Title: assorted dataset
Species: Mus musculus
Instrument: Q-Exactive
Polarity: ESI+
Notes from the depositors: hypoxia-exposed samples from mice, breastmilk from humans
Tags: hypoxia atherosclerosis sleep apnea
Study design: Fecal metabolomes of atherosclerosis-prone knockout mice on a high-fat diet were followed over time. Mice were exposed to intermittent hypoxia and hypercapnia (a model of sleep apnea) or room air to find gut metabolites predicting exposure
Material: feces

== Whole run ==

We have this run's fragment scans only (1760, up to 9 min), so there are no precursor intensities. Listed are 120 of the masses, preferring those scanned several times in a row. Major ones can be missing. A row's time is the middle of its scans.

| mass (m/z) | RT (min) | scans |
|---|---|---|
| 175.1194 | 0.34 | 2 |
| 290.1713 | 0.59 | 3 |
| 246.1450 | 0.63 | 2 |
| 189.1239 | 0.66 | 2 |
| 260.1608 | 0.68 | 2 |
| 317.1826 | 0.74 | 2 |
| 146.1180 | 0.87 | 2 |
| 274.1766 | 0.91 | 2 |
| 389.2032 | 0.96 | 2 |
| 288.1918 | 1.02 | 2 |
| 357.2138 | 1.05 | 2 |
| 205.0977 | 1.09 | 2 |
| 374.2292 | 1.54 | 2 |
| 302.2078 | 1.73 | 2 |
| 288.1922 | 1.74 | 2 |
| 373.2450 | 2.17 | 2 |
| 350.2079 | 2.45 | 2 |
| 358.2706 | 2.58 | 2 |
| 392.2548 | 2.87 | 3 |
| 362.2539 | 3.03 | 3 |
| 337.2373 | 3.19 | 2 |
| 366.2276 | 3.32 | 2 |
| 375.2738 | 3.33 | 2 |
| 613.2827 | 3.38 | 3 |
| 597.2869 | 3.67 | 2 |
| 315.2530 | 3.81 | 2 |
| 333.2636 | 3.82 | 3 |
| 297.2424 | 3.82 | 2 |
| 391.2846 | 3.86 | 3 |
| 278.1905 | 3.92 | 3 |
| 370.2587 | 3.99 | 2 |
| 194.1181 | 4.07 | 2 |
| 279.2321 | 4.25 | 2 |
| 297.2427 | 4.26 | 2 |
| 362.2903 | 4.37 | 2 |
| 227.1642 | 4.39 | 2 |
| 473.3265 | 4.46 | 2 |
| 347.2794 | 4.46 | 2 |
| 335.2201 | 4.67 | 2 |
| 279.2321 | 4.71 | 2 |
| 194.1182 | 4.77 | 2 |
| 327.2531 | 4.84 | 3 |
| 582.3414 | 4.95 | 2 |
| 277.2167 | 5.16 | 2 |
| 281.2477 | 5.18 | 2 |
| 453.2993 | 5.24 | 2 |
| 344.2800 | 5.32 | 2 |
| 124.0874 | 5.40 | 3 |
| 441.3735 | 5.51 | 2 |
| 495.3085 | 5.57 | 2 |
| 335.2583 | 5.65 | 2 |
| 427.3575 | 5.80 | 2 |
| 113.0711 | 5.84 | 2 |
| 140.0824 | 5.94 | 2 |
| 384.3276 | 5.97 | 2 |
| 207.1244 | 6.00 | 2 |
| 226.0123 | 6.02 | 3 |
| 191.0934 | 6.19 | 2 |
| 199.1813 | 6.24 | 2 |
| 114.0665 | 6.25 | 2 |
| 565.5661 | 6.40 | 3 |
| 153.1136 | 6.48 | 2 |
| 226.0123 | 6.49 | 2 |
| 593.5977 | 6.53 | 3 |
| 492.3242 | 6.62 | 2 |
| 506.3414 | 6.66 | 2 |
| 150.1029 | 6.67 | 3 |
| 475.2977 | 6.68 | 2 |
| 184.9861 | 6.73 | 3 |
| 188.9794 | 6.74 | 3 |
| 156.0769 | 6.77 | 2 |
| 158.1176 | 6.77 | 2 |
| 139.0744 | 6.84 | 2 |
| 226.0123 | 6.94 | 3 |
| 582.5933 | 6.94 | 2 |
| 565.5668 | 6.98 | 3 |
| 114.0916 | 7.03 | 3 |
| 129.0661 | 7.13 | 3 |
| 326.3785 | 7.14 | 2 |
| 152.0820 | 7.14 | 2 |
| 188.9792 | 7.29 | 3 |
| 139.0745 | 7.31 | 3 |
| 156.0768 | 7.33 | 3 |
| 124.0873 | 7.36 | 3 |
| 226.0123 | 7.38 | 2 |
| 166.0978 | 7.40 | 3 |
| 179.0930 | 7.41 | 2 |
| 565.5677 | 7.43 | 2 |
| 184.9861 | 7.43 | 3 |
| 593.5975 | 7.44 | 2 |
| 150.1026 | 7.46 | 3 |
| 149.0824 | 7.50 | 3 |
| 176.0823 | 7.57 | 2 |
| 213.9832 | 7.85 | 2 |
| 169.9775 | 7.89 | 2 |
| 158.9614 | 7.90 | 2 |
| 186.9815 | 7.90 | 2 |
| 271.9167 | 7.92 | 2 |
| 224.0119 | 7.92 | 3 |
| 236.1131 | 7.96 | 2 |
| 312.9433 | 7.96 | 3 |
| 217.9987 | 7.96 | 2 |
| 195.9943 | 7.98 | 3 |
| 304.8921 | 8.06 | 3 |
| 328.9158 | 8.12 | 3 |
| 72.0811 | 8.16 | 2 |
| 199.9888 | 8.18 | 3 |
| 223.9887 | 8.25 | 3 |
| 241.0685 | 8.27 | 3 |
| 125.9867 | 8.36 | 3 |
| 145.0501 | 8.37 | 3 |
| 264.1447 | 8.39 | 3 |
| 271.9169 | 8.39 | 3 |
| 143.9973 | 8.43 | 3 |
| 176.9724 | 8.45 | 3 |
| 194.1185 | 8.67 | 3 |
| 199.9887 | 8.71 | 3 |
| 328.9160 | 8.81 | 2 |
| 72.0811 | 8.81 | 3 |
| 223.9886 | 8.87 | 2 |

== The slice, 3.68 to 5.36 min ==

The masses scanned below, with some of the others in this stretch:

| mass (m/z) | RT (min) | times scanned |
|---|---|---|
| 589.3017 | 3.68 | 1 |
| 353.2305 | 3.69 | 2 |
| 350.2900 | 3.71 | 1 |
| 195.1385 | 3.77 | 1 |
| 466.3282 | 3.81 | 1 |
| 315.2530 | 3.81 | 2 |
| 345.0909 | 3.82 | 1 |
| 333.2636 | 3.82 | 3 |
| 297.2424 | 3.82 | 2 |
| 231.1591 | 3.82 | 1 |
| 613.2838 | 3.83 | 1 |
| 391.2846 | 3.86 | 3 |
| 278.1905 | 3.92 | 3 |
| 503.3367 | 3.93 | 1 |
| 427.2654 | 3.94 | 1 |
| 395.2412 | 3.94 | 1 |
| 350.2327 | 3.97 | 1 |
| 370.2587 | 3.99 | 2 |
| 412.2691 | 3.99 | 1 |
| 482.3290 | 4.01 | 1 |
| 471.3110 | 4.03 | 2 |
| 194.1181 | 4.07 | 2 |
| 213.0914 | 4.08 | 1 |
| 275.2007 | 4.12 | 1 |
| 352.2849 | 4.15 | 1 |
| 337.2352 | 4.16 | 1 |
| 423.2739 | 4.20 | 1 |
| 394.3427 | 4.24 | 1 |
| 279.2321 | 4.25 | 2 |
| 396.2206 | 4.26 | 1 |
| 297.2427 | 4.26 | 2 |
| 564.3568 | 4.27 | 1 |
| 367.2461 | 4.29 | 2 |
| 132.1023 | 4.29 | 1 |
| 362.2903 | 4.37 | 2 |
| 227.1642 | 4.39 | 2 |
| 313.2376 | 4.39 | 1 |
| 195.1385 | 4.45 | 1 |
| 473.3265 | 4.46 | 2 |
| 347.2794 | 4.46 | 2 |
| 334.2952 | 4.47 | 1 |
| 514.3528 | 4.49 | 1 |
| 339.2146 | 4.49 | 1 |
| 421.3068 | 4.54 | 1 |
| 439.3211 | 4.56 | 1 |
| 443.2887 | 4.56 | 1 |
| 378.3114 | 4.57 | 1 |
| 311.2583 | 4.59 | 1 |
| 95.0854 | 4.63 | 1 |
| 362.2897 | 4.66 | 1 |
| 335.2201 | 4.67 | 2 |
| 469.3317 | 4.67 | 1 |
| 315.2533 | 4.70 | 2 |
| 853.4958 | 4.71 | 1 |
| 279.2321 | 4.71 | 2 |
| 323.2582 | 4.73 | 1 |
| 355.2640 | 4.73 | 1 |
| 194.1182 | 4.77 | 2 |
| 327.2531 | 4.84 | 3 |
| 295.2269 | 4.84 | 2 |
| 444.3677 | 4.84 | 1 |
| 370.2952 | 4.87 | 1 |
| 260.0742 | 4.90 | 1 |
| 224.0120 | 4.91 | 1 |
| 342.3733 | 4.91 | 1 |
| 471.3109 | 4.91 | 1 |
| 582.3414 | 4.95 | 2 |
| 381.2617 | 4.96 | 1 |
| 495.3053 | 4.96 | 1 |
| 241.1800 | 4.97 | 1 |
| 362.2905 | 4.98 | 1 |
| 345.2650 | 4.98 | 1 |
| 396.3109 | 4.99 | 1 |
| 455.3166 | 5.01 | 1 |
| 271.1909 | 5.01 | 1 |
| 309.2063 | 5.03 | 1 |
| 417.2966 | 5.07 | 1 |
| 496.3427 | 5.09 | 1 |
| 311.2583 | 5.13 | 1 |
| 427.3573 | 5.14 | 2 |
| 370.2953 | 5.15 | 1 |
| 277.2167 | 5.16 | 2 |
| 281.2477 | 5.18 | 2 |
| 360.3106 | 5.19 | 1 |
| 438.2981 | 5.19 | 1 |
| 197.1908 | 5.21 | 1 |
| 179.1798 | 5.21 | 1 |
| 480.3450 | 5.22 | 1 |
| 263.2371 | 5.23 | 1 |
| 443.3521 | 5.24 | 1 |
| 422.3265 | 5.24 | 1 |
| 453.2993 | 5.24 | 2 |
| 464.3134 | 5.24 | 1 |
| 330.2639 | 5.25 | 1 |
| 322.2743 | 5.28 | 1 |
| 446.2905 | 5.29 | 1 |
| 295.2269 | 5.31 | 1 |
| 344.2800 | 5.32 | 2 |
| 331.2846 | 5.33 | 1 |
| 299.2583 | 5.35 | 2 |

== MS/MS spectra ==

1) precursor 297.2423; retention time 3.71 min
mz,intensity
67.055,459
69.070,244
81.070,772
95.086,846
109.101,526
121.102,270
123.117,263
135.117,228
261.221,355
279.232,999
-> The ion is C18H33O3+.

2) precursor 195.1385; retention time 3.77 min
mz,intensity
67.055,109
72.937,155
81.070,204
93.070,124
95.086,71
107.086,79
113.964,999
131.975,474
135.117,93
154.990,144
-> Ion C12H19O2+, likely [M+H]+ of C12H18O2; structure open. Some main peaks are unassigned, so the spectrum may be mixed.

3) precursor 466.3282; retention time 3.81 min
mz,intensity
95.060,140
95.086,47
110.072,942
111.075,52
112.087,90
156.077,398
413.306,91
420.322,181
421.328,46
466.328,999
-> The ion is C25H44N3O5+.

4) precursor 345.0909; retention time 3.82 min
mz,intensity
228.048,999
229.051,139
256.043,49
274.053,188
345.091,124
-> Ion C17H17N2O4S+, likely [M+H]+ of C17H16N2O4S; structure open. A better scan would help confirm this.

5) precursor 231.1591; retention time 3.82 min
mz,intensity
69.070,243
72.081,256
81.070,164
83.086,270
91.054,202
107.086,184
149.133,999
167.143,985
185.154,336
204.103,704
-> Losses from the precursor: CH2O2 to 185.154, CH2O2 + H2O to 167.143. Low-mass fragments fit 167.143 C11H19O+, 83.086 C6H11+, 81.070 C6H9+, 72.081 C4H10N+, 69.070 C5H9+. No confident formula. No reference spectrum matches.

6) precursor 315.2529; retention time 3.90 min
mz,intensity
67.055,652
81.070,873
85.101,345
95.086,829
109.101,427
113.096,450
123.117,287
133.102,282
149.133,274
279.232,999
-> Losses from the precursor: 2 H2O to 279.232. Ion C18H35O4+, likely [M+H]+ of C18H34O4; structure open. Likely class: Fatty Acyls.

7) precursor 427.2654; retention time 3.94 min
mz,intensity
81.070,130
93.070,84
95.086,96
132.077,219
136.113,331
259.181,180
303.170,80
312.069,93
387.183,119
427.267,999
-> Low-mass fragments fit 136.113 C9H14N+, 95.086 C7H11+, 93.070 C7H9+, 81.070 C6H9+. No confident formula. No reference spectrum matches.

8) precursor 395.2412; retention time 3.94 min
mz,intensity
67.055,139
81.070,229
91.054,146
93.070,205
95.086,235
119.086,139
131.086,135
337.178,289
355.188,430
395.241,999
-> Low-mass fragments fit 119.086 C9H11+, 95.086 C7H11+, 93.070 C7H9+, 91.054 C7H7+, 81.070 C6H9+. Possible markers: 91.054 (benzyl or tropylium). No confident formula. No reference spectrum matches.

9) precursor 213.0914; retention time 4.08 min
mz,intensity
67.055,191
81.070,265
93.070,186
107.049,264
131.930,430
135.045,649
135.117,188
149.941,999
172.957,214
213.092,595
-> Losses from the precursor: C6H6 to 135.045. Ion C14H13O2+, likely [M+H]+ of C14H12O2; structure open.

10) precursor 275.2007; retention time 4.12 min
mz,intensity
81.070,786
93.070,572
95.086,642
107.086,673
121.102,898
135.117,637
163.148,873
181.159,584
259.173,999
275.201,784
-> Assigned ions: 163.148 C12H19+, 121.102 C9H13+, 81.070 C6H9+. The ion is C18H27O2+.

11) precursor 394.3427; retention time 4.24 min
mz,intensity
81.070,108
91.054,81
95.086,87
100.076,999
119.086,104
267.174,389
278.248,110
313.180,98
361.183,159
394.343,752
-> Fragment formulas: 278.248 C18H32NO+, 100.076 C5H10NO+. Ion C23H44N3O2+, likely [M+H]+ of C23H43N3O2; structure open.
Structure candidates for C23H43N3O2 [M+H]+, most likely first:
CCCCCC=CCC=CCCCC(=O)NCCCCNCCCNC(C)=O (in silico) 0.14
not listed 0.86

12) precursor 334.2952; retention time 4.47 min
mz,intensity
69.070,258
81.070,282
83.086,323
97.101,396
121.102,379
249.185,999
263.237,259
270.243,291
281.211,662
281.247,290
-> Fragment formulas: 270.243 C16H32NO2+, 121.102 C9H13+, 97.101 C7H13+, 83.086 C6H11+. The ion is C18H40NO4+.

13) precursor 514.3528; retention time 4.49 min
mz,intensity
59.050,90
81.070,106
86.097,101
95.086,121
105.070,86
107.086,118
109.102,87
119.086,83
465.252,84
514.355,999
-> Ion formula probably C31H48NO5+.
Structure candidates for C31H44O5 [M+NH4]+, most likely first:
Coronalolide methyl ester, C=C1C(=O)OC2CC3C4(C)CCC(C(C)CCC=C(C)C=O)C4(C)CCC34CC4(CCC(=O)OC)C12 0.21
not listed 0.79

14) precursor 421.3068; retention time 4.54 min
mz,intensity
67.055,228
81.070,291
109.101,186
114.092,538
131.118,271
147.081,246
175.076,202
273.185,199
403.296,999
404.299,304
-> Losses from the precursor: H2O to 403.296. Peaks explained: 403.296 C24H39N2O3+, 131.118 C6H15N2O+, 114.092 C6H12NO+, 81.070 C6H9+. Ion C24H41N2O4+, likely [M+H]+ of C24H40N2O4; structure open.

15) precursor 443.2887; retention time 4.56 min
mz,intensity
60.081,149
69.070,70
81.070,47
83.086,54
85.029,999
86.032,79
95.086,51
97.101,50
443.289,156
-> Appears at about the same time as scan 14, and together they fit one molecule, C24H40N2O4, as [M+H]+ there and [M+Na]+ here. So this ion is probably C24H40N2NaO4+.

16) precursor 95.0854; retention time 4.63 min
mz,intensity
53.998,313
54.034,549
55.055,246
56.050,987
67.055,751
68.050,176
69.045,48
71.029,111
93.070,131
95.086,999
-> Losses from the precursor: C2H4 to 67.055. The ion is C7H11+.

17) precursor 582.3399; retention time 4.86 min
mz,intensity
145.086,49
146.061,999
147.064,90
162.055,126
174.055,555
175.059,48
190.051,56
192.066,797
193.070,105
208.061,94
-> Tentative formulas, best first: C29H48N3O9+ 0.09. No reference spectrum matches.

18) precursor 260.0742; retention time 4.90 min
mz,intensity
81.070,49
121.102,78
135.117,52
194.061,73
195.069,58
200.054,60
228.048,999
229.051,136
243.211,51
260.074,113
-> Losses from the precursor: CH4O to 228.048. Ion C14H14NO2S+, likely [M+H]+ of C14H13NO2S; structure open.

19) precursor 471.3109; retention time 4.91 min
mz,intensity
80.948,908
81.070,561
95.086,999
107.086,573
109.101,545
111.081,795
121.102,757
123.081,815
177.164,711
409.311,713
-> Low-mass fragments fit 123.081 C8H11O+, 121.102 C9H13+, 111.081 C7H11O+, 107.086 C8H11+, 95.086 C7H11+. No confident formula. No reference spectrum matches.

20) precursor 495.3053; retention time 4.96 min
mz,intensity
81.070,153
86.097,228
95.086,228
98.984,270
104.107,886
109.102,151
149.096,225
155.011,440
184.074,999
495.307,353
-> Low-mass fragments fit 149.096 C10H13O+, 104.107 C5H14NO+, 95.086 C7H11+, 86.097 C5H12N+, 81.070 C6H9+. Possible markers: 104.107 (choline). No confident formula. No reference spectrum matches.

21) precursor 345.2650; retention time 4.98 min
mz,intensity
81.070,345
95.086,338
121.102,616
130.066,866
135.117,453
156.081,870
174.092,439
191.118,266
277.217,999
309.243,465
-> Tentatively the lipid FA 18:1;O3 methyl ester (C19H36O5, [M+H]+).

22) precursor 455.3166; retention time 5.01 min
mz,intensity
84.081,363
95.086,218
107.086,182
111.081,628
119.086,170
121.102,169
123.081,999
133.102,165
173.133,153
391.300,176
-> Losses from the precursor: CH2O2 + H2O to 391.300. Low-mass fragments fit 123.081 C8H11O+, 111.081 C7H11O+, 107.086 C8H11+, 95.086 C7H11+, 84.081 C5H10N+. Possible markers: 84.081 (lysine or pipecolate immonium). No confident formula. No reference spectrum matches.

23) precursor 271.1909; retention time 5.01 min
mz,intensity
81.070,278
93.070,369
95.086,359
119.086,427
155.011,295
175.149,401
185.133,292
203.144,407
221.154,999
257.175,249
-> Tentatively the lipid FA 14:2;O2 methyl ester (C15H26O4, [M+H]+).

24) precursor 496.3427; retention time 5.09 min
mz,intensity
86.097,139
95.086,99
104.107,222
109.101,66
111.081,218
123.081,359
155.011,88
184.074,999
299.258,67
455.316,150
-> Low-mass fragments fit 123.081 C8H11O+, 111.081 C7H11O+, 104.107 C5H14NO+, 95.086 C7H11+, 86.097 C5H12N+. Possible markers: 104.107 (choline). Tentative formulas, best first: C31H46NO4+ 0.85. The first would be C31H45NO4 as [M+H]+. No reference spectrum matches.

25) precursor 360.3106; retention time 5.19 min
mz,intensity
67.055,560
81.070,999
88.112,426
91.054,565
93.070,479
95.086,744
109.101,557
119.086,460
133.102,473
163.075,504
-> Assigned product ions: 95.086 C7H11+, 81.070 C6H9+. The ion is C20H42NO4+. Likely class: Fatty Acyls.

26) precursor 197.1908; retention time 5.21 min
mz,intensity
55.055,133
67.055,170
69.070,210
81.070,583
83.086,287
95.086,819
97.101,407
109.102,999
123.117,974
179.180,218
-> Assigned ions: 123.117 C9H15+, 109.102 C8H13+, 95.086 C7H11+, 81.070 C6H9+. The ion is C13H25O+.

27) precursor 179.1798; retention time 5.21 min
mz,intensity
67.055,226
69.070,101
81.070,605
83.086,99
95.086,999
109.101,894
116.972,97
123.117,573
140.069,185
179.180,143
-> The ion is C13H23+.

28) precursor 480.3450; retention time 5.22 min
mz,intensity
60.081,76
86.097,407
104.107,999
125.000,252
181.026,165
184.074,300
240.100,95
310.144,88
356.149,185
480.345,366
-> Ion C24H51NO6P+, likely [M+H]+ of C24H50NO6P; structure open.

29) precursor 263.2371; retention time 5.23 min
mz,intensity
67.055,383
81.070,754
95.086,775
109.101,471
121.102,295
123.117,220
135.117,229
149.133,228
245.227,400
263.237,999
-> Fragment formulas: 245.227 C18H29+, 109.101 C8H13+, 95.086 C7H11+, 81.070 C6H9+. The ion is C18H31O+. Likely class: Fatty Acyls.

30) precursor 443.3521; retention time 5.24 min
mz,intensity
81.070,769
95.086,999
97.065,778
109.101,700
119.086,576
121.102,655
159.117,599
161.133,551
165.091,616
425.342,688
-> Ion C29H47O3+, likely [M+H]+ of C29H46O3; structure open.
Structure candidates for C29H46O3 [M+H]+, most likely first:
C=C(C)C1CCC2(C)CCC3(C)C(CCC4C5(C)C(O)OC(=O)C(C)(C)C5CCC43C)C12 0.08
CC1(C)CCC23CCC4C5(C)CCC6C(C)(C)C(O)CCC6(C)C5CCC4(OC2=O)C3C1 0.03
not listed 0.89

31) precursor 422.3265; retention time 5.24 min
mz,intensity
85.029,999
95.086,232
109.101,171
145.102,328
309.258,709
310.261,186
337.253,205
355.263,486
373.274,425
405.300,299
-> The ion is C25H44NO4+. Likely class: Steroids and steroid derivatives.

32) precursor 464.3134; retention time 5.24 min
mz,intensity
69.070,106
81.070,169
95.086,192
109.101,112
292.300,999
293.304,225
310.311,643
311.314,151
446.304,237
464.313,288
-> [M+H]+ of C23H46NO6P. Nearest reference: LPE O-18:2; the fit is partial. The chain is known only by its carbons and double bonds. Compound class: ether lysophosphatidylethanolamine.

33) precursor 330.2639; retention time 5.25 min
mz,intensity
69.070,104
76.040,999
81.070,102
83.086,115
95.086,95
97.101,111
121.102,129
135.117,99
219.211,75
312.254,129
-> 3-hydroxyhexadecanoyl glycine, C18H35NO4, [M+H]+, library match (level 2). SMILES CCCCCCCCCCCCCC(O)CC(=O)NCC(=O)O The spectrum does not place double bonds or branches.

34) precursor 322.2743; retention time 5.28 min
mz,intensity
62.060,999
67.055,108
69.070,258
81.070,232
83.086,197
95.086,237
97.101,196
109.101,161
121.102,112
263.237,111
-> Fragments are those of a N-acylethanolamine. Mass fits NAE 18:3, C20H35NO2, as [M+H]+.

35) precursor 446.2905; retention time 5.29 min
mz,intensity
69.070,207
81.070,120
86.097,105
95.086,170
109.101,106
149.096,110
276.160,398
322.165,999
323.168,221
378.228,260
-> Losses from the precursor: C5H8 to 378.228. Fragment formulas: 378.228 C21H32NO5+, 322.165 C17H24NO5+, 276.160 C16H22NO3+, 95.086 C7H11+, 81.070 C6H9+, 69.070 C5H9+. Ion C26H40NO5+, likely [M+H]+ of C26H39NO5; structure open.

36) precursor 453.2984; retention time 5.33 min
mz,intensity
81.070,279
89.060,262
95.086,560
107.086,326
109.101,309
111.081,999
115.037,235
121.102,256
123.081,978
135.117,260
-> Low-mass fragments fit 123.081 C8H11O+, 111.081 C7H11O+, 109.101 C8H13+, 107.086 C8H11+, 95.086 C7H11+. No confident formula. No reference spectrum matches.

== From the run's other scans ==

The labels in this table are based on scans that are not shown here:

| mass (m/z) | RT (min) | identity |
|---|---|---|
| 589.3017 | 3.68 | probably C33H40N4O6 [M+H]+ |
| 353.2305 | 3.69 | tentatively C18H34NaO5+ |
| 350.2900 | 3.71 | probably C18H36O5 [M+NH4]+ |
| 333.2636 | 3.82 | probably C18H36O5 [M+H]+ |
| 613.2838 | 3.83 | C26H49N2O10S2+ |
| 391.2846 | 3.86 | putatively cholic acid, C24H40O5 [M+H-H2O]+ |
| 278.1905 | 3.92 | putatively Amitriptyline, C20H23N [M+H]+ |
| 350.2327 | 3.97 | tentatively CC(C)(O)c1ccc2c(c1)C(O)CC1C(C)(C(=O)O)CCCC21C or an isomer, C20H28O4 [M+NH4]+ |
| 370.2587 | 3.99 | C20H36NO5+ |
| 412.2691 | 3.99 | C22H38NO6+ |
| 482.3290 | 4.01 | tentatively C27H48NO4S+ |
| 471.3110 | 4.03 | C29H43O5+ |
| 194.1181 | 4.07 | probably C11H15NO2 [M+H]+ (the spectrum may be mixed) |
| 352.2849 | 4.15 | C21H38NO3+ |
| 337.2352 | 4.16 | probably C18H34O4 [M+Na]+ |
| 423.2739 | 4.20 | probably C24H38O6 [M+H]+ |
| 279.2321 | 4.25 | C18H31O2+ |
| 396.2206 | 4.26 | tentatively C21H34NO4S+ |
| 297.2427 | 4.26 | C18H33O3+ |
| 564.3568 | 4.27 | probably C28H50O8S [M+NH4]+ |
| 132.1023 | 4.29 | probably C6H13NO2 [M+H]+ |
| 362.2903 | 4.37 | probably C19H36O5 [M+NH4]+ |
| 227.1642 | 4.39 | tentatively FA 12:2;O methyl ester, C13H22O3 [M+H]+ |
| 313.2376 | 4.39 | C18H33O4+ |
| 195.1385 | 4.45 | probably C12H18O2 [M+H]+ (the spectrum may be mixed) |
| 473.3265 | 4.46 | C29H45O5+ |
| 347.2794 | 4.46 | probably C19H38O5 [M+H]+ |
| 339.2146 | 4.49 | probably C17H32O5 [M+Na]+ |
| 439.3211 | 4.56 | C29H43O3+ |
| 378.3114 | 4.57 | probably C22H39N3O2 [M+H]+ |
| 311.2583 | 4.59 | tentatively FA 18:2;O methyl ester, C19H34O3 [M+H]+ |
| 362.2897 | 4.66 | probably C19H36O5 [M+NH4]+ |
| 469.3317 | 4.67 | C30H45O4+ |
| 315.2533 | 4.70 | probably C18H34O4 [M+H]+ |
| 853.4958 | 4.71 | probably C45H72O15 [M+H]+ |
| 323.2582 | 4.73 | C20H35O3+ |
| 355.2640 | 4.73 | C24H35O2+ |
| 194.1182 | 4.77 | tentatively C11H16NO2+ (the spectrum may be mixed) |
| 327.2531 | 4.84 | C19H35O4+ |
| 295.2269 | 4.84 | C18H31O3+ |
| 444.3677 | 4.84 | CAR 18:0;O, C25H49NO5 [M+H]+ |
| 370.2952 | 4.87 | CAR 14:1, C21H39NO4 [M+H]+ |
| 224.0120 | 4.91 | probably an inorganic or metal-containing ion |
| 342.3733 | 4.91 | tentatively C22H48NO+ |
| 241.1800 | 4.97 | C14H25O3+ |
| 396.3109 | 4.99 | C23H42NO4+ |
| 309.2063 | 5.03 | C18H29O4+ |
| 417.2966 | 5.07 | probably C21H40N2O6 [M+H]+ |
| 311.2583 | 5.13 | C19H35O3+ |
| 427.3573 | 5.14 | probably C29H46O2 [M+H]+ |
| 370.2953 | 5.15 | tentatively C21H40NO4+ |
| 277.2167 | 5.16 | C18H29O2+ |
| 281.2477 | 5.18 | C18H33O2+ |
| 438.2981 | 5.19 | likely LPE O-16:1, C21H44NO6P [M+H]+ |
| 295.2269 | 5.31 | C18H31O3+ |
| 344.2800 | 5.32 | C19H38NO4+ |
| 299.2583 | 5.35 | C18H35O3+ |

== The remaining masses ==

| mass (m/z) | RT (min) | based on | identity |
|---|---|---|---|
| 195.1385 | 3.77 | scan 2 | probably C12H18O2 [M+H]+ (the spectrum may be mixed) |
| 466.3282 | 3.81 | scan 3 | C25H44N3O5+ |
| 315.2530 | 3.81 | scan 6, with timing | probably [M+H-H2O]+ of the molecule that gives 333.2636 (C18H36O5) |
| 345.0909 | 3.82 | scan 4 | probably C17H16N2O4S [M+H]+ |
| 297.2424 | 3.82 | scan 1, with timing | probably [M+H-2H2O]+ of the molecule that gives 333.2636 (C18H36O5) |
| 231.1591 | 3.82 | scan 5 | no label |
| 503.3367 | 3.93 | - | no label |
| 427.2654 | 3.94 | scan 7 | no label |
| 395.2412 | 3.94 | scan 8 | no label |
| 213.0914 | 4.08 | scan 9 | probably C14H12O2 [M+H]+ |
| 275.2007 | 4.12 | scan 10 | C18H27O2+ |
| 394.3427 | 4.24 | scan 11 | probably C23H43N3O2 [M+H]+ |
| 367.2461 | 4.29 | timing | probably [M+Na]+ of the molecule that gives 362.2903 (C19H36O5) |
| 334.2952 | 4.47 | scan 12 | C18H40NO4+ |
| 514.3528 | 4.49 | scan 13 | tentatively C31H48NO5+ |
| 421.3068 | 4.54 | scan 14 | probably C24H40N2O4 [M+H]+ |
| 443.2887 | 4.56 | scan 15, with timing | probably [M+Na]+ of the molecule that gives 421.3068 (C24H40N2O4) |
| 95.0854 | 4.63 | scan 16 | probably C7H11+ |
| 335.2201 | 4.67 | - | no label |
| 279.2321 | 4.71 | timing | probably [M+H-2H2O]+ of the molecule that gives 315.2533 (C18H34O4) |
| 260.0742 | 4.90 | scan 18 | probably C14H13NO2S [M+H]+ |
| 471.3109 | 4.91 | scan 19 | no label |
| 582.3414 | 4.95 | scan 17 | no label |
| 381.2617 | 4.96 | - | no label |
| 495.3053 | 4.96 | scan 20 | no label |
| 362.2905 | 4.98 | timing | probably [M+NH4]+ of the molecule that gives 345.2650 (tentatively FA 18:1;O3 methyl ester) |
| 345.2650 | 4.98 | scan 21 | tentatively FA 18:1;O3 methyl ester, C19H36O5 [M+H]+ |
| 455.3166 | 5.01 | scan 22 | no label |
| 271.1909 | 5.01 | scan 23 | tentatively FA 14:2;O2 methyl ester, C15H26O4 [M+H]+ |
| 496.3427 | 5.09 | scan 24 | no label |
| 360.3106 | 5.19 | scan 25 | C20H42NO4+ |
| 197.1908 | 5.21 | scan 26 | C13H25O+ |
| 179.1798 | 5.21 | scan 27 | C13H23+ |
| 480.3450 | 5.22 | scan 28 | probably C24H50NO6P [M+H]+ |
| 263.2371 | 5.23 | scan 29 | C18H31O+ |
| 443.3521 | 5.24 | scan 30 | probably C29H46O3 [M+H]+ |
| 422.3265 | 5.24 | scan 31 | C25H44NO4+ |
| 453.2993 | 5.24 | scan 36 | no label |
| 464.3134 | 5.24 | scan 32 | tentatively LPE O-18:2 or an isomer, C23H46NO6P [M+H]+ |
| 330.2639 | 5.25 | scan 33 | putatively 3-hydroxyhexadecanoyl glycine or an isomer, C18H35NO4 [M+H]+ |
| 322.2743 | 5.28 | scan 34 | NAE 18:3, C20H35NO2 [M+H]+ |
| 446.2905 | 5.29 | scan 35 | probably C26H39NO5 [M+H]+ |
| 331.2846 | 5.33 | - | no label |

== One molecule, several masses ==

- At 3.82 min, 3 masses probably come from one molecule, C18H36O5: 333.2636 [M+H]+, 315.2530 [M+H-H2O]+ and 297.2424 [M+H-2H2O]+.
- At 4.37 min, 2 masses probably come from one molecule, C19H36O5: 362.2903 [M+NH4]+ and 367.2461 [M+Na]+.
- At 4.54 min, 2 masses probably come from one molecule, C24H40N2O4: 421.3068 [M+H]+ and 443.2887 [M+Na]+.
- At 4.70 min, 2 masses probably come from one molecule, C18H34O4: 315.2533 [M+H]+ and 279.2321 [M+H-2H2O]+.
- At 4.98 min, 2 masses probably come from one molecule, tentatively FA 18:1;O3 methyl ester (C19H36O5): 345.2650 [M+H]+ and 362.2905 [M+NH4]+.